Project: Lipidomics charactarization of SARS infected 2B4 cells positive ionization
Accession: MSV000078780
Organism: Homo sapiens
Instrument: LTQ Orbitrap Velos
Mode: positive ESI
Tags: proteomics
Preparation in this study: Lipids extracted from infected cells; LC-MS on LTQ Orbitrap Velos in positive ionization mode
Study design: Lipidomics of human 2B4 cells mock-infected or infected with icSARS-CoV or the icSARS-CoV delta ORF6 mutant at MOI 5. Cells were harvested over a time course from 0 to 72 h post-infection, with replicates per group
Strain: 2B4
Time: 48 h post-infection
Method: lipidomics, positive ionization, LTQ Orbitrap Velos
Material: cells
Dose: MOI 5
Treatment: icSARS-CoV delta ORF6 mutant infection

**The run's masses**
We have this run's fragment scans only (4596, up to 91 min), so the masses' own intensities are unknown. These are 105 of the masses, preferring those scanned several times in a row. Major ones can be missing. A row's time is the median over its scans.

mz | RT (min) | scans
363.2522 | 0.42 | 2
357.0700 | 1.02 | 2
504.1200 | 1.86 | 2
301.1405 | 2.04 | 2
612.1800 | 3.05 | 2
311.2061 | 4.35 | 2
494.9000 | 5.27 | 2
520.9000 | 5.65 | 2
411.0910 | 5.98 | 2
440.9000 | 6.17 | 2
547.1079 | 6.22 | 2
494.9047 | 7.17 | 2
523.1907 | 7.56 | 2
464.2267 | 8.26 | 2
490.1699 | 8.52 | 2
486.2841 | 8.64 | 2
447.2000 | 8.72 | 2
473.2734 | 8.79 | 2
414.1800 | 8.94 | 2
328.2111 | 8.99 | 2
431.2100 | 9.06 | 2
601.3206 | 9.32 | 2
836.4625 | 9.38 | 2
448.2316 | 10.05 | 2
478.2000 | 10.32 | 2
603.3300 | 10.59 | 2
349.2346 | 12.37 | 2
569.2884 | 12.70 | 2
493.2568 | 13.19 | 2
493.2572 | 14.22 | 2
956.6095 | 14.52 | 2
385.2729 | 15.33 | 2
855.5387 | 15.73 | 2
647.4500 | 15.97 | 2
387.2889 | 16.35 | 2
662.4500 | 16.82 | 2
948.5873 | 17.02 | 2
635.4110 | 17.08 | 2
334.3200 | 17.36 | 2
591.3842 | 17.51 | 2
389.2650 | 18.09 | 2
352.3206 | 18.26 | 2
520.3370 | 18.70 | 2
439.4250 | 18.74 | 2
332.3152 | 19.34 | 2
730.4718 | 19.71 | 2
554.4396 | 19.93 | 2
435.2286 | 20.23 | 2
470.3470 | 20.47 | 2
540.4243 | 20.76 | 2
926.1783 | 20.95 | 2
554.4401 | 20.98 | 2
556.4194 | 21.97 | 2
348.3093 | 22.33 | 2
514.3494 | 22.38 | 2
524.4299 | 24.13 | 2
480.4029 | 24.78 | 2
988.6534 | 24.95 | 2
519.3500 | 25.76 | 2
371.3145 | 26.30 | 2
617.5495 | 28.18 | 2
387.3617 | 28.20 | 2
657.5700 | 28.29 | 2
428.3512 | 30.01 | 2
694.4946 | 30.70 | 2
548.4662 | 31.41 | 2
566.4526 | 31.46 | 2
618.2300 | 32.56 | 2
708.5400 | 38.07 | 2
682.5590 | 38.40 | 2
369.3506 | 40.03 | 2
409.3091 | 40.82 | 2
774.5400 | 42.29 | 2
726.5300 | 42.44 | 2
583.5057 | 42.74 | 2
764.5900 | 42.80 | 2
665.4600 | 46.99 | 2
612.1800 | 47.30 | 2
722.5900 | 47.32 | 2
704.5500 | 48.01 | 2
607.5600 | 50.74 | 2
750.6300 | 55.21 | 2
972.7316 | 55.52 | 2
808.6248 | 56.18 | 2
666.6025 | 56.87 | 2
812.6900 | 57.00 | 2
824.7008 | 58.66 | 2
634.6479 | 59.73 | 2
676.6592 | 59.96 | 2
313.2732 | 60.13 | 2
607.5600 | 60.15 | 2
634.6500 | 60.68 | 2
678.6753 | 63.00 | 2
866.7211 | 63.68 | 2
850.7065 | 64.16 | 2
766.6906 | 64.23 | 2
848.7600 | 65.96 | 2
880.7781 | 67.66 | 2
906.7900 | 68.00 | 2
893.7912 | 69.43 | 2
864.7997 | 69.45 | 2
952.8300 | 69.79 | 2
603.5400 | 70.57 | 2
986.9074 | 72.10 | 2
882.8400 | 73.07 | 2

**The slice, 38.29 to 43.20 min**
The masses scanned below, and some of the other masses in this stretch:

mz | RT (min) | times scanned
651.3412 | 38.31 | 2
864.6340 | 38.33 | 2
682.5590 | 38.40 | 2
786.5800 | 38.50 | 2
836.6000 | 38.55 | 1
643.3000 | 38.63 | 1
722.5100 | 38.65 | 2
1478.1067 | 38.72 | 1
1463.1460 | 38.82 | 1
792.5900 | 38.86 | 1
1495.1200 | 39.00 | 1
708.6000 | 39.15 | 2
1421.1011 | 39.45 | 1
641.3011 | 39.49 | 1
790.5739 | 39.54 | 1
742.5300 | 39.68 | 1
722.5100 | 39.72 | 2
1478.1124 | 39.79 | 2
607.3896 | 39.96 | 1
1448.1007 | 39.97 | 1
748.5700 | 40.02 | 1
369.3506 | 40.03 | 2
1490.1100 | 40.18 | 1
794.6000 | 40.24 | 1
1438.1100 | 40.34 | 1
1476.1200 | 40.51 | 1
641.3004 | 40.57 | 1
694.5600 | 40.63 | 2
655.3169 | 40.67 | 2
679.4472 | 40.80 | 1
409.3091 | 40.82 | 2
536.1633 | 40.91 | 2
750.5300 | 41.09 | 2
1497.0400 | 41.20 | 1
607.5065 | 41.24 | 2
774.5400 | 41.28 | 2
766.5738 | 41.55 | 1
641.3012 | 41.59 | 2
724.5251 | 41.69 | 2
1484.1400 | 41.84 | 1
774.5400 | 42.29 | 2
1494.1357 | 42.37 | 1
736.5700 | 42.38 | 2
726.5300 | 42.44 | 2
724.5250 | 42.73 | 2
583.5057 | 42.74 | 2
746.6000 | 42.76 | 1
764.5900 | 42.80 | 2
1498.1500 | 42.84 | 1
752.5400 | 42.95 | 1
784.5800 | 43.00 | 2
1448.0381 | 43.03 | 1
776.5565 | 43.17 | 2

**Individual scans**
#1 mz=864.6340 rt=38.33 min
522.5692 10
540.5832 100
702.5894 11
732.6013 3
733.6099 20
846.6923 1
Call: Ion formula C46H90NO13+; adduct and structure open. A better scan would help confirm this.

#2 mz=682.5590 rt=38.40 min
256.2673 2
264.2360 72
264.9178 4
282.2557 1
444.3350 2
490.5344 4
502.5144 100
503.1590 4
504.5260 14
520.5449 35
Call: Likely inorganic or metal-containing ion.

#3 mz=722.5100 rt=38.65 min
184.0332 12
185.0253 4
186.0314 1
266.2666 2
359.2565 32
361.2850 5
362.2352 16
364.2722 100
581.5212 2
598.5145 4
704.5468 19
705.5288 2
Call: Ion formula probably C41H73NO7P+.
Assigned peaks: 361.2850 = C20H42O3P+ | 359.2565 = C23H35O3+

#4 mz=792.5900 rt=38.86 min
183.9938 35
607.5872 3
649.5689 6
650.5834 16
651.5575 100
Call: Ion formula probably C46H83NO7P+. A better scan would help confirm this.
Assigned peaks: 649.5689 = C41H78O3P+

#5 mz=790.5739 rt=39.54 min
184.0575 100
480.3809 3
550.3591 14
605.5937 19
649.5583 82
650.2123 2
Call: Ion formula probably C46H81NO7P+. A better scan would help confirm this.

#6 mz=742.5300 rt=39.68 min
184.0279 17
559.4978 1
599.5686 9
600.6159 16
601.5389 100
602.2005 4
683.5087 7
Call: Ion formula probably C39H78NNaO8P+. A better scan would help confirm this.

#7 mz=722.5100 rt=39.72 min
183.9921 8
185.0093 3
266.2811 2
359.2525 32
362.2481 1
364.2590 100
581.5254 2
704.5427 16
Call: Ion formula probably C41H73NO7P+.
Assigned peaks: 364.2590 = C18H39NO4P+

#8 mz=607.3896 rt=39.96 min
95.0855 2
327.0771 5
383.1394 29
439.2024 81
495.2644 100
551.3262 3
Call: C38H56O4P+; most likely C38H55O4P as [M+H]+. No structure assigned. Class: Organic phosphoric acids and derivatives.
Possible structures for C38H55O4P [M+H]+ (probability): CC(C)(C)c1ccc(OP(=O)(Oc2ccc(C(C)(C)C)cc2C(C)(C)C)Oc2ccc(C(C)(C)C)cc2C(C)(C)C)cc1 (in silico), p=0.16 | (2-tert-butylphenyl) bis(2,4-ditert-butylphenyl) phosphate, CC(C)(C)c1ccc(OP(=O)(Oc2ccccc2C(C)(C)C)Oc2ccc(C(C)(C)C)cc2C(C)(C)C)c(C(C)(C)C)c1, p=0.04 | something else, p=0.80
Assigned peaks: 495.2644 = C30H40O4P+ | 439.2024 = C26H32O4P+ | 383.1394 = C22H24O4P+ | 327.0771 = C18H16O4P+

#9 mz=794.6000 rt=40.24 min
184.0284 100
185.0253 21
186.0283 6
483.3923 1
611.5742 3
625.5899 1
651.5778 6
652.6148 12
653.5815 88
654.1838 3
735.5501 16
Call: Ion formula probably C46H85NO7P+.
Assigned peaks: 184.0284 = C8H9O3P+•

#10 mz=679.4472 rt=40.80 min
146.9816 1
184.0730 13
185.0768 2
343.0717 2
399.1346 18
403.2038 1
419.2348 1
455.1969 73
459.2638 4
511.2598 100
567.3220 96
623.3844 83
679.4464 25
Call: C42H64O5P+; most likely C42H63O5P as [M+H]+. No structure assigned. Class: Organic phosphoric acids and derivatives.
Assigned peaks: 679.4464 = C42H64O5P+ (precursor) | 623.3844 = C38H56O5P+ (C4H8 lost) | 567.3220 = C34H48O5P+ | 511.2598 = C30H40O5P+ | 459.2638 = C27H40O4P+ | 455.1969 = C26H32O5P+ | 399.1346 = C22H24O5P+

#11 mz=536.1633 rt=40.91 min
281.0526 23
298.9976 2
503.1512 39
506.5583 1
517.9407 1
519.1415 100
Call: Likely siloxane background ion. A better scan would help confirm this.

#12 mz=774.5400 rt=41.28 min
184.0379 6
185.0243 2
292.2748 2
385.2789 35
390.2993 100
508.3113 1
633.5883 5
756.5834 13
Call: Ion formula C45H77NO7P+; adduct and structure open. Class: Glycerophospholipids. A better scan would help confirm this.
Assigned peaks: 390.2993 = C24H40NO3+

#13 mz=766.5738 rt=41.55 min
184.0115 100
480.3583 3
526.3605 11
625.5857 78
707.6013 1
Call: Ion formula probably C44H81NO7P+. A better scan would help confirm this.

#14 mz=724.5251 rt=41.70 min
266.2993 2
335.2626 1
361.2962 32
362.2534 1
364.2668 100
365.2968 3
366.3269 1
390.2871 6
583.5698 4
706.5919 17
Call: Ion formula C41H75NO7P+; adduct and structure open. A better scan would help confirm this.

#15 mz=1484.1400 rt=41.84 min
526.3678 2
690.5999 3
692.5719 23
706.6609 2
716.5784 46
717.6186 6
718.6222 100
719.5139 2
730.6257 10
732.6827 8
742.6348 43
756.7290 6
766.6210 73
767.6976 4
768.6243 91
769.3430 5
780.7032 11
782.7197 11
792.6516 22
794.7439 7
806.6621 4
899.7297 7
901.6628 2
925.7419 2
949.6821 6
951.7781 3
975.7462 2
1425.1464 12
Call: Ion formula probably C84H161N2O14P2+. This ion alone may not settle the call. Much of the strong signal is not assigned to this ion.

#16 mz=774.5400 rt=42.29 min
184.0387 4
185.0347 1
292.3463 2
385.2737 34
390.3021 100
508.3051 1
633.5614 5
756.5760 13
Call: Ion formula C45H77NO7P+; adduct and structure open. Class: Glycerophospholipids. A better scan would help confirm this.
Assigned peaks: 633.5614 = C44H73O2+ | 385.2737 = C25H37O3+ | 184.0387 = C11H6NO2+

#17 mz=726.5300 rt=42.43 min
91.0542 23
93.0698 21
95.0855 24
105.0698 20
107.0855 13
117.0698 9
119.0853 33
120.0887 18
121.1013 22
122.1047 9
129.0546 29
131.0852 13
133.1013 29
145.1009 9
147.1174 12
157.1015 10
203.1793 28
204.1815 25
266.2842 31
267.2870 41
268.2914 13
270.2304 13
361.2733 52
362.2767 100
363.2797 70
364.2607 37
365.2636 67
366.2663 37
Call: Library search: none. No formula scored well. Fragments with one fitting formula: 157.1015 C12H13+, 147.1174 C11H15+, 145.1009 C11H13+, 133.1013 C10H13+, 131.0852 C10H11+, 129.0546 C6H9O3+, 121.1013 C9H13+, 119.0853 C9H11+, 117.0698 C9H9+, 107.0855 C8H11+, 105.0698 C8H9+, 95.0855 C7H11+, 93.0698 C7H9+, 91.0542 C7H7+.

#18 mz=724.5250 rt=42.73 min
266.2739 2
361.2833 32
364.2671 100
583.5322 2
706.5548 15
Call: Ion formula C41H75NO7P+; adduct and structure open.

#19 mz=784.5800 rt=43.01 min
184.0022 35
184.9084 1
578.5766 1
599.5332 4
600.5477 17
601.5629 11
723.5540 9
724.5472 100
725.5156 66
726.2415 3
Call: Ion formula probably C44H83NO8P+. A better scan would help confirm this.

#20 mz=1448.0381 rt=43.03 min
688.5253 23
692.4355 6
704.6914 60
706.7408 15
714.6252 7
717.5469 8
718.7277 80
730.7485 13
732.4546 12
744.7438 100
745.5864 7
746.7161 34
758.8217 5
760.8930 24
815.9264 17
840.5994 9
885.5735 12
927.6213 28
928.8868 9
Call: Ion formula probably C82H149N2O14P2+. This ion alone may not settle the call. Much of the strong signal is not assigned to this ion.

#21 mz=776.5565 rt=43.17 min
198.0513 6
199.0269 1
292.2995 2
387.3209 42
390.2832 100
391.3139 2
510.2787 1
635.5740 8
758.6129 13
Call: Ion formula C45H79NO7P+; adduct and structure open. A better scan would help confirm this.

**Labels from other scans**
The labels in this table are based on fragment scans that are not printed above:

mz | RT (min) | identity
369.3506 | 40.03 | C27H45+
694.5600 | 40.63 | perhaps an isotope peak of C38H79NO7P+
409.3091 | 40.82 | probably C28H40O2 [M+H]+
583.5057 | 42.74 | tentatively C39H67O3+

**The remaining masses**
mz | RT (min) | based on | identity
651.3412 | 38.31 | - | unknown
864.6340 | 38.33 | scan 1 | probably C46H90NO13+
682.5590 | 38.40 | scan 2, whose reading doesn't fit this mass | unknown
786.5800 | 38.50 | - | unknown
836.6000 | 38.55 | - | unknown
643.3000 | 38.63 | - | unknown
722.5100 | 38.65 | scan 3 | tentatively C41H73NO7P+
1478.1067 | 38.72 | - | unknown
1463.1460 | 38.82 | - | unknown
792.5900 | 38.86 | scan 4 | tentatively C46H83NO7P+
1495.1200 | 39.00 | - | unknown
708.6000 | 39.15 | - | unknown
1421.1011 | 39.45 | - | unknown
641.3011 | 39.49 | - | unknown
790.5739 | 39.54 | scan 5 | tentatively C46H81NO7P+
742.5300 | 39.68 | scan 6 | tentatively C39H78NNaO8P+
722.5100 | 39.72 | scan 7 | tentatively C41H73NO7P+
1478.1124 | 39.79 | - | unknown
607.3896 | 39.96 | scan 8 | probably C38H55O4P [M+H]+
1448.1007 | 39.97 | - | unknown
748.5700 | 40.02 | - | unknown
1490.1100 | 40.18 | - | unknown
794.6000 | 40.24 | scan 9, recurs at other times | tentatively C46H85NO7P+ (perhaps background, or a peak's tail)
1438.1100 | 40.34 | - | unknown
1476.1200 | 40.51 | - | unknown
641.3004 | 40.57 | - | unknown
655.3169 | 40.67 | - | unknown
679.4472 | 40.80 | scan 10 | probably C42H63O5P [M+H]+
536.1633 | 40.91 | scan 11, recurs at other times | probably a siloxane background ion (perhaps background, or a peak's tail)
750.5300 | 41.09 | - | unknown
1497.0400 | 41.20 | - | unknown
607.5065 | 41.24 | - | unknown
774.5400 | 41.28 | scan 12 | probably C45H77NO7P+
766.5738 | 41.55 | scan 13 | tentatively C44H81NO7P+
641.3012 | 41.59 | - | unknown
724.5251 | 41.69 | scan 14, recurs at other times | probably C41H75NO7P+ (perhaps background, or a peak's tail)
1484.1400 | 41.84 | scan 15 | tentatively C84H161N2O14P2+ (the spectrum may be mixed)
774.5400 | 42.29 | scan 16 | probably C45H77NO7P+
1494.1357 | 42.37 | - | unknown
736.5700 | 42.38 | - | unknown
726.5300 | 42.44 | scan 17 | unknown
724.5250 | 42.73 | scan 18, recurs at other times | probably C41H75NO7P+ (perhaps background, or a peak's tail)
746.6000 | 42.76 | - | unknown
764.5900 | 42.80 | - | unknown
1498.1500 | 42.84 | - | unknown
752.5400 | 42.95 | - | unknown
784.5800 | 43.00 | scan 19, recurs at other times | tentatively C44H83NO8P+ (perhaps background, or a peak's tail)
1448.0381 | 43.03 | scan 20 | tentatively C82H149N2O14P2+ (the spectrum may be mixed)
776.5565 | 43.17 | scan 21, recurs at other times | probably C45H79NO7P+ (perhaps background, or a peak's tail)